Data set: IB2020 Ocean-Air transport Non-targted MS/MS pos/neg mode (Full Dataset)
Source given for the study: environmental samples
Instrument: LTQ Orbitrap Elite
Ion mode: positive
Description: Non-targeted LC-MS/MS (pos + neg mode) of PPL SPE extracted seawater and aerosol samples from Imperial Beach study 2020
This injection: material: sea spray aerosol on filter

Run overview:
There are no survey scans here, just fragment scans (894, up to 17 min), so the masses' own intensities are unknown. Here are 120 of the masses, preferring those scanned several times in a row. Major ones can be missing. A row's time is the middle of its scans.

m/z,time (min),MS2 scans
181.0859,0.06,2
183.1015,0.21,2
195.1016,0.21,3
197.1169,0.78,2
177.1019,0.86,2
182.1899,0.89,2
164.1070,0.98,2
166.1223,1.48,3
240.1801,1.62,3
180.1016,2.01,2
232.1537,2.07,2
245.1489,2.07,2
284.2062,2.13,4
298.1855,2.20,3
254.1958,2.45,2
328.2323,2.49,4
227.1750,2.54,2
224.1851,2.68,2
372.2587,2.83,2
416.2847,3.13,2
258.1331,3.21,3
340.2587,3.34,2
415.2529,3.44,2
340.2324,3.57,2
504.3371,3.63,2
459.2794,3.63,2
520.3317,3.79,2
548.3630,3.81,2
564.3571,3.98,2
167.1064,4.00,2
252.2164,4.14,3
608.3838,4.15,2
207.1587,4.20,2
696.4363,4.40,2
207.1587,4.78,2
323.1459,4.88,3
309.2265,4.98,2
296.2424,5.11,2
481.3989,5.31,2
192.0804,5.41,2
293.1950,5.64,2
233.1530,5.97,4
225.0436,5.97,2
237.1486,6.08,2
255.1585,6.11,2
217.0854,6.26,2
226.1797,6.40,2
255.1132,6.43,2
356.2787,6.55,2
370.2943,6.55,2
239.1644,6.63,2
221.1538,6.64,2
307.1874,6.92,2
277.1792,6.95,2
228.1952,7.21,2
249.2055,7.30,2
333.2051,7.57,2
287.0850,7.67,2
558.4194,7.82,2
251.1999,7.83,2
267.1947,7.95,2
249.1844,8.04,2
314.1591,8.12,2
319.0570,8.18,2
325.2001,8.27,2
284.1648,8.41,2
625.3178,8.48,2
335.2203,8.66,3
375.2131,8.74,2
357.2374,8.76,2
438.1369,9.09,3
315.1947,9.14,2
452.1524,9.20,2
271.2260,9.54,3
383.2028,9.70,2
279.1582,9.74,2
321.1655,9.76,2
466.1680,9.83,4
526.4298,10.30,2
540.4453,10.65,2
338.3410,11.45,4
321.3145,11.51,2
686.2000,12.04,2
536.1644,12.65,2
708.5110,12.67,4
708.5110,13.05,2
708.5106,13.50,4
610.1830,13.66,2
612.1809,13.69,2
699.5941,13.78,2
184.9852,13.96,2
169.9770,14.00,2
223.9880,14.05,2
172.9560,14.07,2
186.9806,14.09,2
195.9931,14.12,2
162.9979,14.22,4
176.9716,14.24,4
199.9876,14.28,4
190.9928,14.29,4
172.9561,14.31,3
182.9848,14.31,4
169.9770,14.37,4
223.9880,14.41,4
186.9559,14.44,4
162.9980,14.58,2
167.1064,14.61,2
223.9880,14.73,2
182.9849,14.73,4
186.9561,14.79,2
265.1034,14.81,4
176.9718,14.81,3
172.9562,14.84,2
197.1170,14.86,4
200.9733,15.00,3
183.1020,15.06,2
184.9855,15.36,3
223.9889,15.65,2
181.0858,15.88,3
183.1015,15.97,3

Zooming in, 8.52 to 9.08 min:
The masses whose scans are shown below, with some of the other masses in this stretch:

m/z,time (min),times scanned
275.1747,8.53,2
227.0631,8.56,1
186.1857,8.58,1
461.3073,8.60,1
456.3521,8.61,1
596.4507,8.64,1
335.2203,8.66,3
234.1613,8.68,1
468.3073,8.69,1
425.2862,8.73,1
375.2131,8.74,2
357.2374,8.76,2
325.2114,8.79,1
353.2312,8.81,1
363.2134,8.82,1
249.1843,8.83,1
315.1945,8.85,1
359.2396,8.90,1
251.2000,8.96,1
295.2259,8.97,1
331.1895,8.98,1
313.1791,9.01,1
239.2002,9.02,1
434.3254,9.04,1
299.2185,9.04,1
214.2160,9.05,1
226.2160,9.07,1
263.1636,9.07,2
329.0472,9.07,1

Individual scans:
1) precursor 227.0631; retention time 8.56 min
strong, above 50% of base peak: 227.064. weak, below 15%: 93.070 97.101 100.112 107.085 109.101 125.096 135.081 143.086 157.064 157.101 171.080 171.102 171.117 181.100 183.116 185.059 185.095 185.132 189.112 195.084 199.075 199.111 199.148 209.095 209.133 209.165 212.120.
No annotation.

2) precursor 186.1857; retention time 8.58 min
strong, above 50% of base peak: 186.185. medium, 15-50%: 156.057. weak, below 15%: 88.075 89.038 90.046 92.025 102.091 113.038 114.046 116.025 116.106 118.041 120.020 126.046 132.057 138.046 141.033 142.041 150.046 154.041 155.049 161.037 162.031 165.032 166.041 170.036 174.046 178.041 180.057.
Low-mass fragments fit 116.106 C6H14NO+, 102.091 C5H12NO+, 88.075 C4H10NO+.

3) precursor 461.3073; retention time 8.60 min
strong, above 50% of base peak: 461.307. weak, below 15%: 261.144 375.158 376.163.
Ion formula C22H46NaO8+; adduct and structure open. This ion alone may not settle the call.

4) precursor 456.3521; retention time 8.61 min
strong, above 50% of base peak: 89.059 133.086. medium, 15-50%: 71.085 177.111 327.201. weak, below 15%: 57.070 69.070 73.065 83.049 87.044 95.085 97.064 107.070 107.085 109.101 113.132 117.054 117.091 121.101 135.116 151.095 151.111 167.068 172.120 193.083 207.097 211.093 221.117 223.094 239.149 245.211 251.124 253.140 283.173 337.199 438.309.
Likely formula C22H46O8 ([M+NH4]+, ion C22H50NO8+).
Candidates for C22H46O8 [M+NH4]+, with the chance of each: CCCCCCCCOCCOCCOCCOCCOCCOCCOCCO 0.47 | CCCCC(CC)COCCOCCOCCOCCOCCOCCOCCO 0.09 | not listed 0.44

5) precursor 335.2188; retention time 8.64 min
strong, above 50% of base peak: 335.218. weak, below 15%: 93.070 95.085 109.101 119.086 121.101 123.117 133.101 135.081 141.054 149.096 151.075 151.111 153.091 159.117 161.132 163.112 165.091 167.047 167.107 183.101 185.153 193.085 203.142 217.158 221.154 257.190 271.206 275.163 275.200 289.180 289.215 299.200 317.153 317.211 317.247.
Likely formula C18H32O4 ([M+Na]+, ion C18H32NaO4+). A better scan would help confirm this.

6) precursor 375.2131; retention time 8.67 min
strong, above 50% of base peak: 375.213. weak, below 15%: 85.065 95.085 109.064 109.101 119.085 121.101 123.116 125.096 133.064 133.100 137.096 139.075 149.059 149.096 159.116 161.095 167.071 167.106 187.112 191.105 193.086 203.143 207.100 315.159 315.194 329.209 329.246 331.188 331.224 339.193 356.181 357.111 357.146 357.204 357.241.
Precursor loses CO2 to 331.224. Likely formula C20H32O5 ([M+Na]+, ion C20H32NaO5+).
Candidates for C20H32O5 [M+Na]+, with the chance of each: Thromboxane A2, CCCCCC(O)C=CC1OC2CC(O2)C1CC=CCCCC(=O)O 0.17 | CC(C)C1C=C2C(O)CC3C(C)(C(=O)O)CCCC3(C)C2(O)C(O)C1 0.04 | CCCCCCC1C(=O)OC2OC3(C)CCC4C(C)CCC1C24OO3 0.04 | CC1C(=O)C(O)C2C(C)(C)CCCC2(C)C12CCC1(COC(O)C1)O2 0.04 | Capillolide, C=C1C(=O)OC2(C)CCC1CC(O)C(C)(O)CCC=C(C)CCC2O 0.03 | not listed 0.68

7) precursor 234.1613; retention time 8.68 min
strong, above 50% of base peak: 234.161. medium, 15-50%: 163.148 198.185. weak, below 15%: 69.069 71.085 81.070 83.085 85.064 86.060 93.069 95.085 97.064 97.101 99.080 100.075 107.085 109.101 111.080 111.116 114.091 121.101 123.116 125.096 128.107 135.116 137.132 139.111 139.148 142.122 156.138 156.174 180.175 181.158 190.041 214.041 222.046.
Precursor loses HCl to 198.185. Peaks explained: 198.185 C12H24NO+, 128.107 C7H14NO+, 114.091 C6H12NO+, 100.075 C5H10NO+, 97.101 C7H13+, 83.085 C6H11+. Best ion formula, uncertain: C12H25ClNO+.

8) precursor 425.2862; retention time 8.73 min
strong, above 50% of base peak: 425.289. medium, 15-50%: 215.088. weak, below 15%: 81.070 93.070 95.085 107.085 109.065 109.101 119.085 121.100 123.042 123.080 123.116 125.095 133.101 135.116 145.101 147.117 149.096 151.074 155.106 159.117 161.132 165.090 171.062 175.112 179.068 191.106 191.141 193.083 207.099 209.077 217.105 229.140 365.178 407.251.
Low-mass fragments fit 109.101 C8H13+.

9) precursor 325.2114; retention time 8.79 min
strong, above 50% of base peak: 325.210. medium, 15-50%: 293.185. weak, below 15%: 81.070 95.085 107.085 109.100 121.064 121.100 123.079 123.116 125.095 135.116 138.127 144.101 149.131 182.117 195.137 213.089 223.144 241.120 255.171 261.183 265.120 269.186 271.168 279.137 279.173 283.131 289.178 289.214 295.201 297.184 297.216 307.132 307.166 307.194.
Precursor loses CH2O to 295.201, CH4O to 293.185. Likely formula C17H28N2O4 ([M+H]+, ion C17H29N2O4+).

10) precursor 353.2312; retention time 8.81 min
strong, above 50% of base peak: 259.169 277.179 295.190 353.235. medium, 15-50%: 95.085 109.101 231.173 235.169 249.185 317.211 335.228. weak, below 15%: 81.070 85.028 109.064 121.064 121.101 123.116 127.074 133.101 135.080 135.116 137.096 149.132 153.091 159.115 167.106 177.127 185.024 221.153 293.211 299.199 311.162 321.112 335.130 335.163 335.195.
Appears at about the same time as scan 6, and together they fit one molecule, C20H32O5, as [M+Na]+ there and [M+H]+ here. From this scan alone: Precursor loses C2H4O2 to 293.211. Candidate ion formulas, none certain: C20H33O5+ 0.50. Assuming C20H33O5+: fragments: 295.190 C17H27O4+, 277.179 C17H25O3+, 259.169 C17H23O2+, 235.169 C15H23O2+, 231.173 C16H23O+, 109.101 C8H13+.

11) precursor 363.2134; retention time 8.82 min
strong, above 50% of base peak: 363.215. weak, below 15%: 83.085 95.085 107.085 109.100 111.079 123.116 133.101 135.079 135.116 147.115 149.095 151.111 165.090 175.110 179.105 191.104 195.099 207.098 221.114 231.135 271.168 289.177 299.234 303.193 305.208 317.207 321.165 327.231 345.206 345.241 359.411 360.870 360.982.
Precursor loses C3H6 to 321.165, CH2O2 to 317.207, C2H4O2 to 303.193. Peaks explained: 321.165 C16H26NaO5+, 317.207 C18H30NaO3+, 303.193 C17H28NaO3+, 109.100 C8H13+, 107.085 C8H11+, 95.085 C7H11+. Best ion formula, uncertain: C19H32NaO5+.

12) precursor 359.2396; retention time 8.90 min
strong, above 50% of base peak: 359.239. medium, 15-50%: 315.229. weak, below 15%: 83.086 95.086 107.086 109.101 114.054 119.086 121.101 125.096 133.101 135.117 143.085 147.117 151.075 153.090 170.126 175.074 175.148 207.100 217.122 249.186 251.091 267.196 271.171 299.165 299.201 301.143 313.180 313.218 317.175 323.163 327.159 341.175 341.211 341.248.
Ion formula C17H36NaO6+; adduct and structure open. This ion alone may not settle the call.

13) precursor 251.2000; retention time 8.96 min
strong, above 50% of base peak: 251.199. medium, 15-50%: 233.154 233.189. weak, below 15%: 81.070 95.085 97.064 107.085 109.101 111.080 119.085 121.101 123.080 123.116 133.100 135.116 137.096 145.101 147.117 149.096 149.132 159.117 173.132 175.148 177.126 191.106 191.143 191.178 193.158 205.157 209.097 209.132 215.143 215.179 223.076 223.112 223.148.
Fragment formulas: 233.189 C16H25O+, 137.096 C9H13O+. Ion formula C16H27O2+; adduct and structure open.

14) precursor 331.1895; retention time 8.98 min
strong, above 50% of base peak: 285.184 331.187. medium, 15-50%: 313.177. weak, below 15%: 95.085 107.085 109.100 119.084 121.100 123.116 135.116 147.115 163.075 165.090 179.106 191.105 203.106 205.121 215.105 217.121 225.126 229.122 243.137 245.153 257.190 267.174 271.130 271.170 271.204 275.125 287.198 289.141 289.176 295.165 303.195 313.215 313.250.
Precursor loses CO to 303.195, C3H6 to 289.141, CH2O2 to 285.184, CH2O2 + H2O to 267.174. Low-mass fragments fit 135.116 C10H15+, 109.100 C8H13+.

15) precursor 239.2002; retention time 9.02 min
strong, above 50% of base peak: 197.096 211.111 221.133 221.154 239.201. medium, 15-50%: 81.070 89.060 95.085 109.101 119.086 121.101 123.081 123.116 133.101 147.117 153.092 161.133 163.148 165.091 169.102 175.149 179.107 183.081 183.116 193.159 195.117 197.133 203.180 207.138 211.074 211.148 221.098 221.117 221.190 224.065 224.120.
Precursor loses H2O to 221.190, 2 H2O to 203.180, C2H6O to 193.159. Fragment formulas: 203.180 C15H23+, 193.159 C13H21O+, 123.116 C9H15+, 121.101 C9H13+, 109.101 C8H13+, 95.085 C7H11+. Best ion formula, uncertain: C15H27O2+.

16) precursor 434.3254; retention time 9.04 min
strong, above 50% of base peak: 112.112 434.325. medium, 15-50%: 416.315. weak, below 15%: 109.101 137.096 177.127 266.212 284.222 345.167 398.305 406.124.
Fragments: 416.315 C26H42NO3+, 177.127 C12H17O+, 112.112 C7H14N+. Ion formula C26H44NO4+; adduct and structure open.

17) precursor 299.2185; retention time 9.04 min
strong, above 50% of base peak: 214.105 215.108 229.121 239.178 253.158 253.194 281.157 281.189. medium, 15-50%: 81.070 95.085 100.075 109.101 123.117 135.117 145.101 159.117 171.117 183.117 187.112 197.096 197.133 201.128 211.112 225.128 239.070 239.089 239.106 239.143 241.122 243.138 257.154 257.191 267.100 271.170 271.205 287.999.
Low-mass fragments fit 95.085 C7H11+, 81.070 C6H9+.

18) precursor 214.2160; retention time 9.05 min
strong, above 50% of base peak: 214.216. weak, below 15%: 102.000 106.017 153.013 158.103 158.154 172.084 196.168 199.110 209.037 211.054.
Precursor loses C4H8 to 158.154. Best ion formula, uncertain: C13H28NO+.

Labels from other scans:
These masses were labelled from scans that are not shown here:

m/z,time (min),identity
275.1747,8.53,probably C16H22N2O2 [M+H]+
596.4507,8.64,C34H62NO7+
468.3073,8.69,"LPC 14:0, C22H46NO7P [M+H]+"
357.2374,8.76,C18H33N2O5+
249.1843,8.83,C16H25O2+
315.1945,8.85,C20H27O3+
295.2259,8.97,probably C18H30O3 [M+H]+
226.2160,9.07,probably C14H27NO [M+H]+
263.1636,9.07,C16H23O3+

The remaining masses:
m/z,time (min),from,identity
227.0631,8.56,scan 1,not assigned
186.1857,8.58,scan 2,not assigned
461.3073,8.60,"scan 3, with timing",probably [M+Na]+ of the molecule that gives 456.3521 (C22H46O8)
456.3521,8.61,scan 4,probably C22H46O8 [M+NH4]+
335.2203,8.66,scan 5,probably C18H32O4 [M+Na]+
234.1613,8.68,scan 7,tentatively C12H25ClNO+
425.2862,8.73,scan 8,not assigned
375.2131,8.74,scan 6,probably C20H32O5 [M+Na]+
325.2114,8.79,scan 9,probably C17H28N2O4 [M+H]+
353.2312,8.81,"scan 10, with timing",probably [M+H]+ of the molecule that gives 375.2131 (C20H32O5)
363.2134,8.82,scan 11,tentatively C19H32NaO5+
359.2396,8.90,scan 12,probably C17H36NaO6+
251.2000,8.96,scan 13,C16H27O2+
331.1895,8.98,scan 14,not assigned
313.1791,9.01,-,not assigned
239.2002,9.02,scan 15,tentatively C15H27O2+
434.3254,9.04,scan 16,C26H44NO4+
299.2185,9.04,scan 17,not assigned
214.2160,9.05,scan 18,tentatively C13H28NO+
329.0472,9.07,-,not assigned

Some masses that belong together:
- At 8.61 min, 2 masses probably come from one molecule, C22H46O8: 456.3521 [M+NH4]+ and 461.3073 [M+Na]+.
- At 8.74 min, 2 masses probably come from one molecule, C20H32O5: 375.2131 [M+Na]+ and 353.2312 [M+H]+.